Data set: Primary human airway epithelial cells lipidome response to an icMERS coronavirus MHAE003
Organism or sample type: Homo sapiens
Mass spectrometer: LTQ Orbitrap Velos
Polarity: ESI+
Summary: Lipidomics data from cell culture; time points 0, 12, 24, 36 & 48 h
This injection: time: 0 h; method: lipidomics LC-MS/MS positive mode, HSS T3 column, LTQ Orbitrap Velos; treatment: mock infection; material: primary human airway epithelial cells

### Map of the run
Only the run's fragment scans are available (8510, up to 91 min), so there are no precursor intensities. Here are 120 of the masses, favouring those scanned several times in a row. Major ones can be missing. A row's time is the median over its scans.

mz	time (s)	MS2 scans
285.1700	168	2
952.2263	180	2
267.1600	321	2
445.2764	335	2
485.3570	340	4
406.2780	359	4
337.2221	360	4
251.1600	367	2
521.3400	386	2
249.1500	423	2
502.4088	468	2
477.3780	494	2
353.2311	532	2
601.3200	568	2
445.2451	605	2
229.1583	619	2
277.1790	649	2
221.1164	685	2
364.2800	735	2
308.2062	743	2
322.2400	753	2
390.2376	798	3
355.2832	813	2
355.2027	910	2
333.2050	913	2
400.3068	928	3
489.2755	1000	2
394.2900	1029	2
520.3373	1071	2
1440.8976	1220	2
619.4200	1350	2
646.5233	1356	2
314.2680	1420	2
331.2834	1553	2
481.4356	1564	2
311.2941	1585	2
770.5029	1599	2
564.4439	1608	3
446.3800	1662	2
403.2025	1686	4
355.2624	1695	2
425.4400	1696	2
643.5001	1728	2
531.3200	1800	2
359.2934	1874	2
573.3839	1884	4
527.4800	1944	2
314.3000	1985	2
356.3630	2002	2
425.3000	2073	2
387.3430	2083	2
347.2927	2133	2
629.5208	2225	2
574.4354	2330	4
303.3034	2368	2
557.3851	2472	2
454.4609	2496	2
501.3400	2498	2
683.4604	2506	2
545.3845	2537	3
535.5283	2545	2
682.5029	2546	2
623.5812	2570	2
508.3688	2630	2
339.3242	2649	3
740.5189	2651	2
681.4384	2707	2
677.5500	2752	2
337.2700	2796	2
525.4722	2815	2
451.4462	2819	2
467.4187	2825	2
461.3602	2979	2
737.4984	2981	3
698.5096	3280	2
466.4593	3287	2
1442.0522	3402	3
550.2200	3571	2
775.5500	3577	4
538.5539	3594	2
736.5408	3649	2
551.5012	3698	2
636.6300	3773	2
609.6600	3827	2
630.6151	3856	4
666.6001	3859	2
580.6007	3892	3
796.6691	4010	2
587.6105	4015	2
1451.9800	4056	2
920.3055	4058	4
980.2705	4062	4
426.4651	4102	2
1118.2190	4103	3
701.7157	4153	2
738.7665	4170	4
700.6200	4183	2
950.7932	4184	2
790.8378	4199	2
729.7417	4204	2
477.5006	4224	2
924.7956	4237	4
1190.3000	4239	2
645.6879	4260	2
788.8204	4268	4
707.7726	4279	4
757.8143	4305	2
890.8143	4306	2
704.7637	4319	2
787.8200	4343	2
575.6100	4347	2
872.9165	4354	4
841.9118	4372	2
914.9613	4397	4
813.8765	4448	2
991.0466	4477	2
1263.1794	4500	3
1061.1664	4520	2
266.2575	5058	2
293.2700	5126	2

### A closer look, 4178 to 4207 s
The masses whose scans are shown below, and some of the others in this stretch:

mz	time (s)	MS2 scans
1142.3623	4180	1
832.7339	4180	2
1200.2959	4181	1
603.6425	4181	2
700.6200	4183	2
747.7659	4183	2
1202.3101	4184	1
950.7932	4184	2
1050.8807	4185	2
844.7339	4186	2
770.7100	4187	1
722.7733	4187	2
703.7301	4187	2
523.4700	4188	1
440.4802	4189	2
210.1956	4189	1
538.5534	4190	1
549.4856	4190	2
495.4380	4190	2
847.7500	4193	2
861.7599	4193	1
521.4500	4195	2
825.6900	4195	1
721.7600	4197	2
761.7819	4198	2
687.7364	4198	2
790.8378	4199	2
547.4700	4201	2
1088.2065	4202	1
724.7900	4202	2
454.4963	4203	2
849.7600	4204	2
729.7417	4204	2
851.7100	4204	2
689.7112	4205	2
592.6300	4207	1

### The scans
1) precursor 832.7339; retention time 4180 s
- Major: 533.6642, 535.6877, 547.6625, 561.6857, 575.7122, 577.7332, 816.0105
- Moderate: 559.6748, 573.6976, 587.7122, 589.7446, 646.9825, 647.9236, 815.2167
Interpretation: Composition C52H98NO6+; not identified further. This scan alone may not settle the call.

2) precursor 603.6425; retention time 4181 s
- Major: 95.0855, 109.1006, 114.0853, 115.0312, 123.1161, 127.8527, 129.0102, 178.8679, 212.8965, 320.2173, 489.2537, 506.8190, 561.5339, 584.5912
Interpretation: Ion formula probably C42H83O+.

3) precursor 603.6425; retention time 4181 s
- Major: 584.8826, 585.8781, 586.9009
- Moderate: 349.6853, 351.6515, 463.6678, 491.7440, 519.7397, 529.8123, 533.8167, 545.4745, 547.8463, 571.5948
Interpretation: Ion formula probably C42H83O+. This scan alone may not settle the call.

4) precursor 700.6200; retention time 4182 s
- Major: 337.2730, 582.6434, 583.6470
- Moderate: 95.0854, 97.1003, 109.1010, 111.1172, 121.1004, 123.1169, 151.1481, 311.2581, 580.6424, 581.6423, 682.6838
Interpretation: Low-mass fragments fit 123.1169 C9H15+, 111.1172 C8H15+, 109.1010 C8H13+, 97.1003 C7H13+, 95.0854 C7H11+.

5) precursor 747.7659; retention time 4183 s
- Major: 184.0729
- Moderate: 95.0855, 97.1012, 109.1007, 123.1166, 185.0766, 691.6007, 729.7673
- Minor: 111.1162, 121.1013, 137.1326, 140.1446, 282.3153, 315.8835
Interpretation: Low-mass fragments fit 123.1166 C9H15+, 109.1007 C8H13+, 97.1012 C7H13+, 95.0855 C7H11+.

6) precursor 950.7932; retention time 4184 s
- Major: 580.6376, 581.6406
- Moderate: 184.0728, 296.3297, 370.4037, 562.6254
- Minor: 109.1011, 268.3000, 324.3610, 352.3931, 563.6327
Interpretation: Ion formula probably C57H108NO9+. This scan alone may not settle the call. Estimated probability 0.55.

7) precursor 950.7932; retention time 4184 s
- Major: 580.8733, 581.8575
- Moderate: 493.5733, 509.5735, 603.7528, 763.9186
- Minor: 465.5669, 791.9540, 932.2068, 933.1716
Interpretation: Ion formula probably C57H108NO9+. This scan alone may not settle the call. Much of the strong signal is not assigned to this ion.

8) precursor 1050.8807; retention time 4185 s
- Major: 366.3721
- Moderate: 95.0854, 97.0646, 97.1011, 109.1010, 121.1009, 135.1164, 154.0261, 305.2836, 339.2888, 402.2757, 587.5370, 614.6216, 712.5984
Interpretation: Low-mass fragments fit 135.1164 C10H15+, 121.1009 C9H13+, 109.1010 C8H13+, 97.1011 C7H13+, 95.0854 C7H11+.

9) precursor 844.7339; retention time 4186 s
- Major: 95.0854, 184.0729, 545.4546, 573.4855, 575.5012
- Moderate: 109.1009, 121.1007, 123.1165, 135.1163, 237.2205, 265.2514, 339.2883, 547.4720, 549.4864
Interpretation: [M+NH4]+ of TG 50:4, C53H94O6 (rule-based lipid annotation).

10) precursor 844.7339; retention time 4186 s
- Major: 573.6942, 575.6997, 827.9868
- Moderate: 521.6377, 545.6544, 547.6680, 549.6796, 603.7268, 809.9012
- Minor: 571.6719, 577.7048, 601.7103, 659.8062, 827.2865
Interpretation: Composition C53H98NO6+; not identified further. This scan alone may not settle the call.

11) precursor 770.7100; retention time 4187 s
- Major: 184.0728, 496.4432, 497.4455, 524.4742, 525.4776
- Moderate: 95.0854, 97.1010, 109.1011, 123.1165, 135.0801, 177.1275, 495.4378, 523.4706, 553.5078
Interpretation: Low-mass fragments fit 123.1165 C9H15+, 109.1011 C8H13+, 97.1010 C7H13+, 95.0854 C7H11+.

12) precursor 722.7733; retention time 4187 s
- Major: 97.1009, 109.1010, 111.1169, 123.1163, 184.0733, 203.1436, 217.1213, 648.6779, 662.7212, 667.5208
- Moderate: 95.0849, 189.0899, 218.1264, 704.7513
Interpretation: Candidate ion formulas, none certain: C48H100NO2+, score 0.52. Top candidate: [M+NH4]+ of C48H96O2. Low-mass fragments fit 123.1163 C9H15+, 111.1169 C8H15+, 109.1010 C8H13+, 97.1009 C7H13+, 95.0849 C7H11+.

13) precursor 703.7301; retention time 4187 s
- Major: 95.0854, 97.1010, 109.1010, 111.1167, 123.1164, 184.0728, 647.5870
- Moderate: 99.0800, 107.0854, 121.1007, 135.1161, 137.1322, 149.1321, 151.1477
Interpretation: Low-mass fragments fit 123.1164 C9H15+, 111.1167 C8H15+, 109.1010 C8H13+, 97.1010 C7H13+, 95.0854 C7H11+.

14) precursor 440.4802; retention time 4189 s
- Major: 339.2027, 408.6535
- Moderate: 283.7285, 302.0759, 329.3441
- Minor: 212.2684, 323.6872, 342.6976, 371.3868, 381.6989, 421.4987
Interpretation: Composition C29H62NO+; not identified further. This scan alone may not settle the call. Much of the strong signal is not assigned to this ion.

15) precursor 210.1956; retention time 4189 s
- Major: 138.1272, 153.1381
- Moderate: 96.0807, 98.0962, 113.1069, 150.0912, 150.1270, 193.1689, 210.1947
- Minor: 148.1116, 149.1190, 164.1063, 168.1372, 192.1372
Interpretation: C12H24N3+; most likely C12H23N3 as [M+H]+. No structure assigned. Estimated probability 0.85.

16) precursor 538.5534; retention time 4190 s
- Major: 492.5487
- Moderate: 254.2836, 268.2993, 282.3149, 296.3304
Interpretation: C35H72NO2+; most likely C35H71NO2 as [M+H]+. No structure assigned. Estimated probability 0.99.
Ranked candidates for C35H71NO2 [M+H]+:
CCCCCCCCCCCCCCCCCC(NCCCCCCCCCCCCCCCC)C(=O)O (in silico): 5%
CCCCCCCCCCCCCCCCCCNC(CCCCCCCCCCCCCCC)C(=O)O (in silico): 4%
CCCCCCCCCCCCCCCCCCC(NCCCCCCCCCCCCCCC)C(=O)O (in silico): 3%
not listed: 88%

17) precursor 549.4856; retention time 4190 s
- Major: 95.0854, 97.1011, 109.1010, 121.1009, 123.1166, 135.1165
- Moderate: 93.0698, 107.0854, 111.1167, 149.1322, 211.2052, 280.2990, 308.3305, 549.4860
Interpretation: C35H65O4+; most likely C35H66O5 as [M+H-H2O]+. No structure assigned. Estimated probability 0.90.

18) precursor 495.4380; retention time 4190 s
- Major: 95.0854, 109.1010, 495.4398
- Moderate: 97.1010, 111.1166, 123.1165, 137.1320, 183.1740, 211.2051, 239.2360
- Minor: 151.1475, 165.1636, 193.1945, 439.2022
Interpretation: Ion formula probably C31H59O4+.

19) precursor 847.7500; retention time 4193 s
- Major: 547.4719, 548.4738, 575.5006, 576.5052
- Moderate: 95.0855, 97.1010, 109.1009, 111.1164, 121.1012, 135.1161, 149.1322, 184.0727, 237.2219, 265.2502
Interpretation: Ion formula probably C53H100NO6+. What was isolated is the M+1 isotope of that ion. Estimated probability 0.59.

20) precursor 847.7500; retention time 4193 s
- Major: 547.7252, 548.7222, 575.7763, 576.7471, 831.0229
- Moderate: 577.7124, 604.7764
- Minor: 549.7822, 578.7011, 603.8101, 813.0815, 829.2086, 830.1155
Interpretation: Ion formula probably C53H100NO6+. What was isolated is the M+1 isotope of that ion.

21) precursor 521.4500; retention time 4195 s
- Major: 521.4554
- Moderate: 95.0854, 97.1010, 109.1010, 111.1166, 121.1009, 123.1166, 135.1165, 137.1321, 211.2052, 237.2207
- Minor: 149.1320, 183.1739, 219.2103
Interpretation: C33H61O4+; most likely C33H62O5 as [M+H-H2O]+. No structure assigned. Estimated probability 0.95.

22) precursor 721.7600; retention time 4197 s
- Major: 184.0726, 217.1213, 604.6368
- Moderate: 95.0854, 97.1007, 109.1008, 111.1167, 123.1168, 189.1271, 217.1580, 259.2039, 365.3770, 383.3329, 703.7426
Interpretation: Low-mass fragments fit 123.1168 C9H15+, 111.1167 C8H15+, 109.1008 C8H13+, 97.1007 C7H13+, 95.0854 C7H11+.

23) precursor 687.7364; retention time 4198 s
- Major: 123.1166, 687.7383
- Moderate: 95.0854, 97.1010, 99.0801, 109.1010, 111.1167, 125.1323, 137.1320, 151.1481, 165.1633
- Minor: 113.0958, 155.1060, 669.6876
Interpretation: Candidate ion formulas, none certain: C48H95O+, score 0.40. Low-mass fragments fit 123.1166 C9H15+, 111.1167 C8H15+, 109.1010 C8H13+, 97.1010 C7H13+, 95.0854 C7H11+.

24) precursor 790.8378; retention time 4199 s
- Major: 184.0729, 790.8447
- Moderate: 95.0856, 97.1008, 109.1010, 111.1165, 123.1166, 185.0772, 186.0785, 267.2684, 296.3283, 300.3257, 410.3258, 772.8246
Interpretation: Mass differences fit H2O to 772.8246. Low-mass fragments fit 123.1166 C9H15+, 111.1165 C8H15+, 109.1010 C8H13+, 97.1008 C7H13+, 95.0856 C7H11+.

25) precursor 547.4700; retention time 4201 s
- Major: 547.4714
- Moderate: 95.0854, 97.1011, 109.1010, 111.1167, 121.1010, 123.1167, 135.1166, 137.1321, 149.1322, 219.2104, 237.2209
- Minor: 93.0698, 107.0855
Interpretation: Composition C35H63O4+; not identified further. Estimated probability 0.97. Class: Glycerolipids.

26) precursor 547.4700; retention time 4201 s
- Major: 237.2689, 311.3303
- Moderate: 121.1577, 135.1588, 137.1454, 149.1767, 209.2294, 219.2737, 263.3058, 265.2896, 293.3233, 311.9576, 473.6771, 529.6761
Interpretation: Ion formula probably C35H63O4+.

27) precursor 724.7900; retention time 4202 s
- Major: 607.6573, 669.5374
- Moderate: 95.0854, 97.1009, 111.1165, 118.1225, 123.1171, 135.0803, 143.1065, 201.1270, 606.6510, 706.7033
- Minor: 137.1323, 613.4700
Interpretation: Low-mass fragments fit 123.1171 C9H15+, 118.1225 C6H16NO+, 111.1165 C8H15+, 97.1009 C7H13+, 95.0854 C7H11+.

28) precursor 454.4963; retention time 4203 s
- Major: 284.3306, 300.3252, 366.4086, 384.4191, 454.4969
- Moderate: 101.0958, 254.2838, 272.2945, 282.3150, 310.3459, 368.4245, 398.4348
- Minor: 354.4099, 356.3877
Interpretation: Composition C30H64NO+; not identified further. Estimated probability 0.96.

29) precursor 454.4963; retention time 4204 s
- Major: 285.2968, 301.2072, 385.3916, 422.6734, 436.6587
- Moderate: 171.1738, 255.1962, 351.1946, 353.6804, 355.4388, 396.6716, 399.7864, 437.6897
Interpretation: Ion formula probably C30H64NO+.

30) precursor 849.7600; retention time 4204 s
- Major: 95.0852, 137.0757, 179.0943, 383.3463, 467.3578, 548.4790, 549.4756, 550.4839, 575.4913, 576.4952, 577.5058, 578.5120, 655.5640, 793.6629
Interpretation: Low-mass fragments fit 95.0852 C7H11+.

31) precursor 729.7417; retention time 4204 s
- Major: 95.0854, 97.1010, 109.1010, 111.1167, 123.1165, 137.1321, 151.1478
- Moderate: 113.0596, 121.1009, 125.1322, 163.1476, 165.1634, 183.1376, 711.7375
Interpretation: Candidate ion formulas, none certain: C50H97O2+, score 0.34. Low-mass fragments fit 137.1321 C10H17+, 123.1165 C9H15+, 109.1010 C8H13+, 97.1010 C7H13+, 95.0854 C7H11+.

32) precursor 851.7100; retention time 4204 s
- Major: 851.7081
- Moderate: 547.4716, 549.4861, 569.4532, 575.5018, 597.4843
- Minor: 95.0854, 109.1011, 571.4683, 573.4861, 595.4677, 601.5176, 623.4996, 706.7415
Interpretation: C53H96NaO6+; most likely C53H96O6 as [M+Na]+. No structure assigned. Estimated probability 0.96.

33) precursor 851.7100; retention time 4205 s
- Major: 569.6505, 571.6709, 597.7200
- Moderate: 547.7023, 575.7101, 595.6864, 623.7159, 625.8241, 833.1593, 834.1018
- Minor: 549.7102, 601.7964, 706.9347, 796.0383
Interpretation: Composition C53H96NaO6+; not identified further. This scan alone may not settle the call.

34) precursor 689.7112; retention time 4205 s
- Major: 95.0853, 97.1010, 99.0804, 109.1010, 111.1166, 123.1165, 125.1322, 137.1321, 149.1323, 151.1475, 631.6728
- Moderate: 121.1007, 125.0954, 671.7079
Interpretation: Candidate ion formulas, none certain: C47H93O2+, score 0.69. Top candidate: [M+H]+ of C47H92O2. Low-mass fragments fit 123.1165 C9H15+, 111.1166 C8H15+, 109.1010 C8H13+, 97.1010 C7H13+, 95.0853 C7H11+.

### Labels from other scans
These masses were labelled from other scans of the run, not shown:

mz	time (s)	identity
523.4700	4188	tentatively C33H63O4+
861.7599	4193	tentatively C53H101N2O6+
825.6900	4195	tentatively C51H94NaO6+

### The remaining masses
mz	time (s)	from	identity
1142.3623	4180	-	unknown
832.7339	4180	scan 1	probably C52H98NO6+
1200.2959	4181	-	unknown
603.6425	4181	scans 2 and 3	tentatively C42H83O+
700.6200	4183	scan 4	unknown
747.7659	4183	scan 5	unknown
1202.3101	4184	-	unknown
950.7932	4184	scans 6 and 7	tentatively C57H108NO9+
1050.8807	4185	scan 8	unknown
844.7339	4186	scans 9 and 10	TG 50:4, C53H94O6 [M+NH4]+
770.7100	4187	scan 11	unknown
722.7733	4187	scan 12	unknown
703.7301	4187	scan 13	unknown
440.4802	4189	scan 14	probably C29H62NO+ (the spectrum may be mixed)
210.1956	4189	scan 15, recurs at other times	probably C12H23N3 [M+H]+ (perhaps background, or a peak's tail)
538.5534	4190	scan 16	probably C35H71NO2 [M+H]+
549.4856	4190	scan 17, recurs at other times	probably C35H66O5 [M+H-H2O]+ (perhaps background, or a peak's tail)
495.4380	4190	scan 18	tentatively C31H59O4+
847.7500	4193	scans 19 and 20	perhaps an isotope peak of C53H100NO6+
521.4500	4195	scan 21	probably C33H62O5 [M+H-H2O]+
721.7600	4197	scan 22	unknown
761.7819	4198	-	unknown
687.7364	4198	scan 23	unknown
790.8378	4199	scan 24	unknown
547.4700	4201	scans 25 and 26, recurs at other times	C35H63O4+ (perhaps background, or a peak's tail)
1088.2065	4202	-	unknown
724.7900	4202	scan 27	unknown
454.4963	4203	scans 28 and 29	C30H64NO+
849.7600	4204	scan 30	unknown
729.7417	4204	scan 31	unknown
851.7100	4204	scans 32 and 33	probably C53H96O6 [M+Na]+
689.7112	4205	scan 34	unknown
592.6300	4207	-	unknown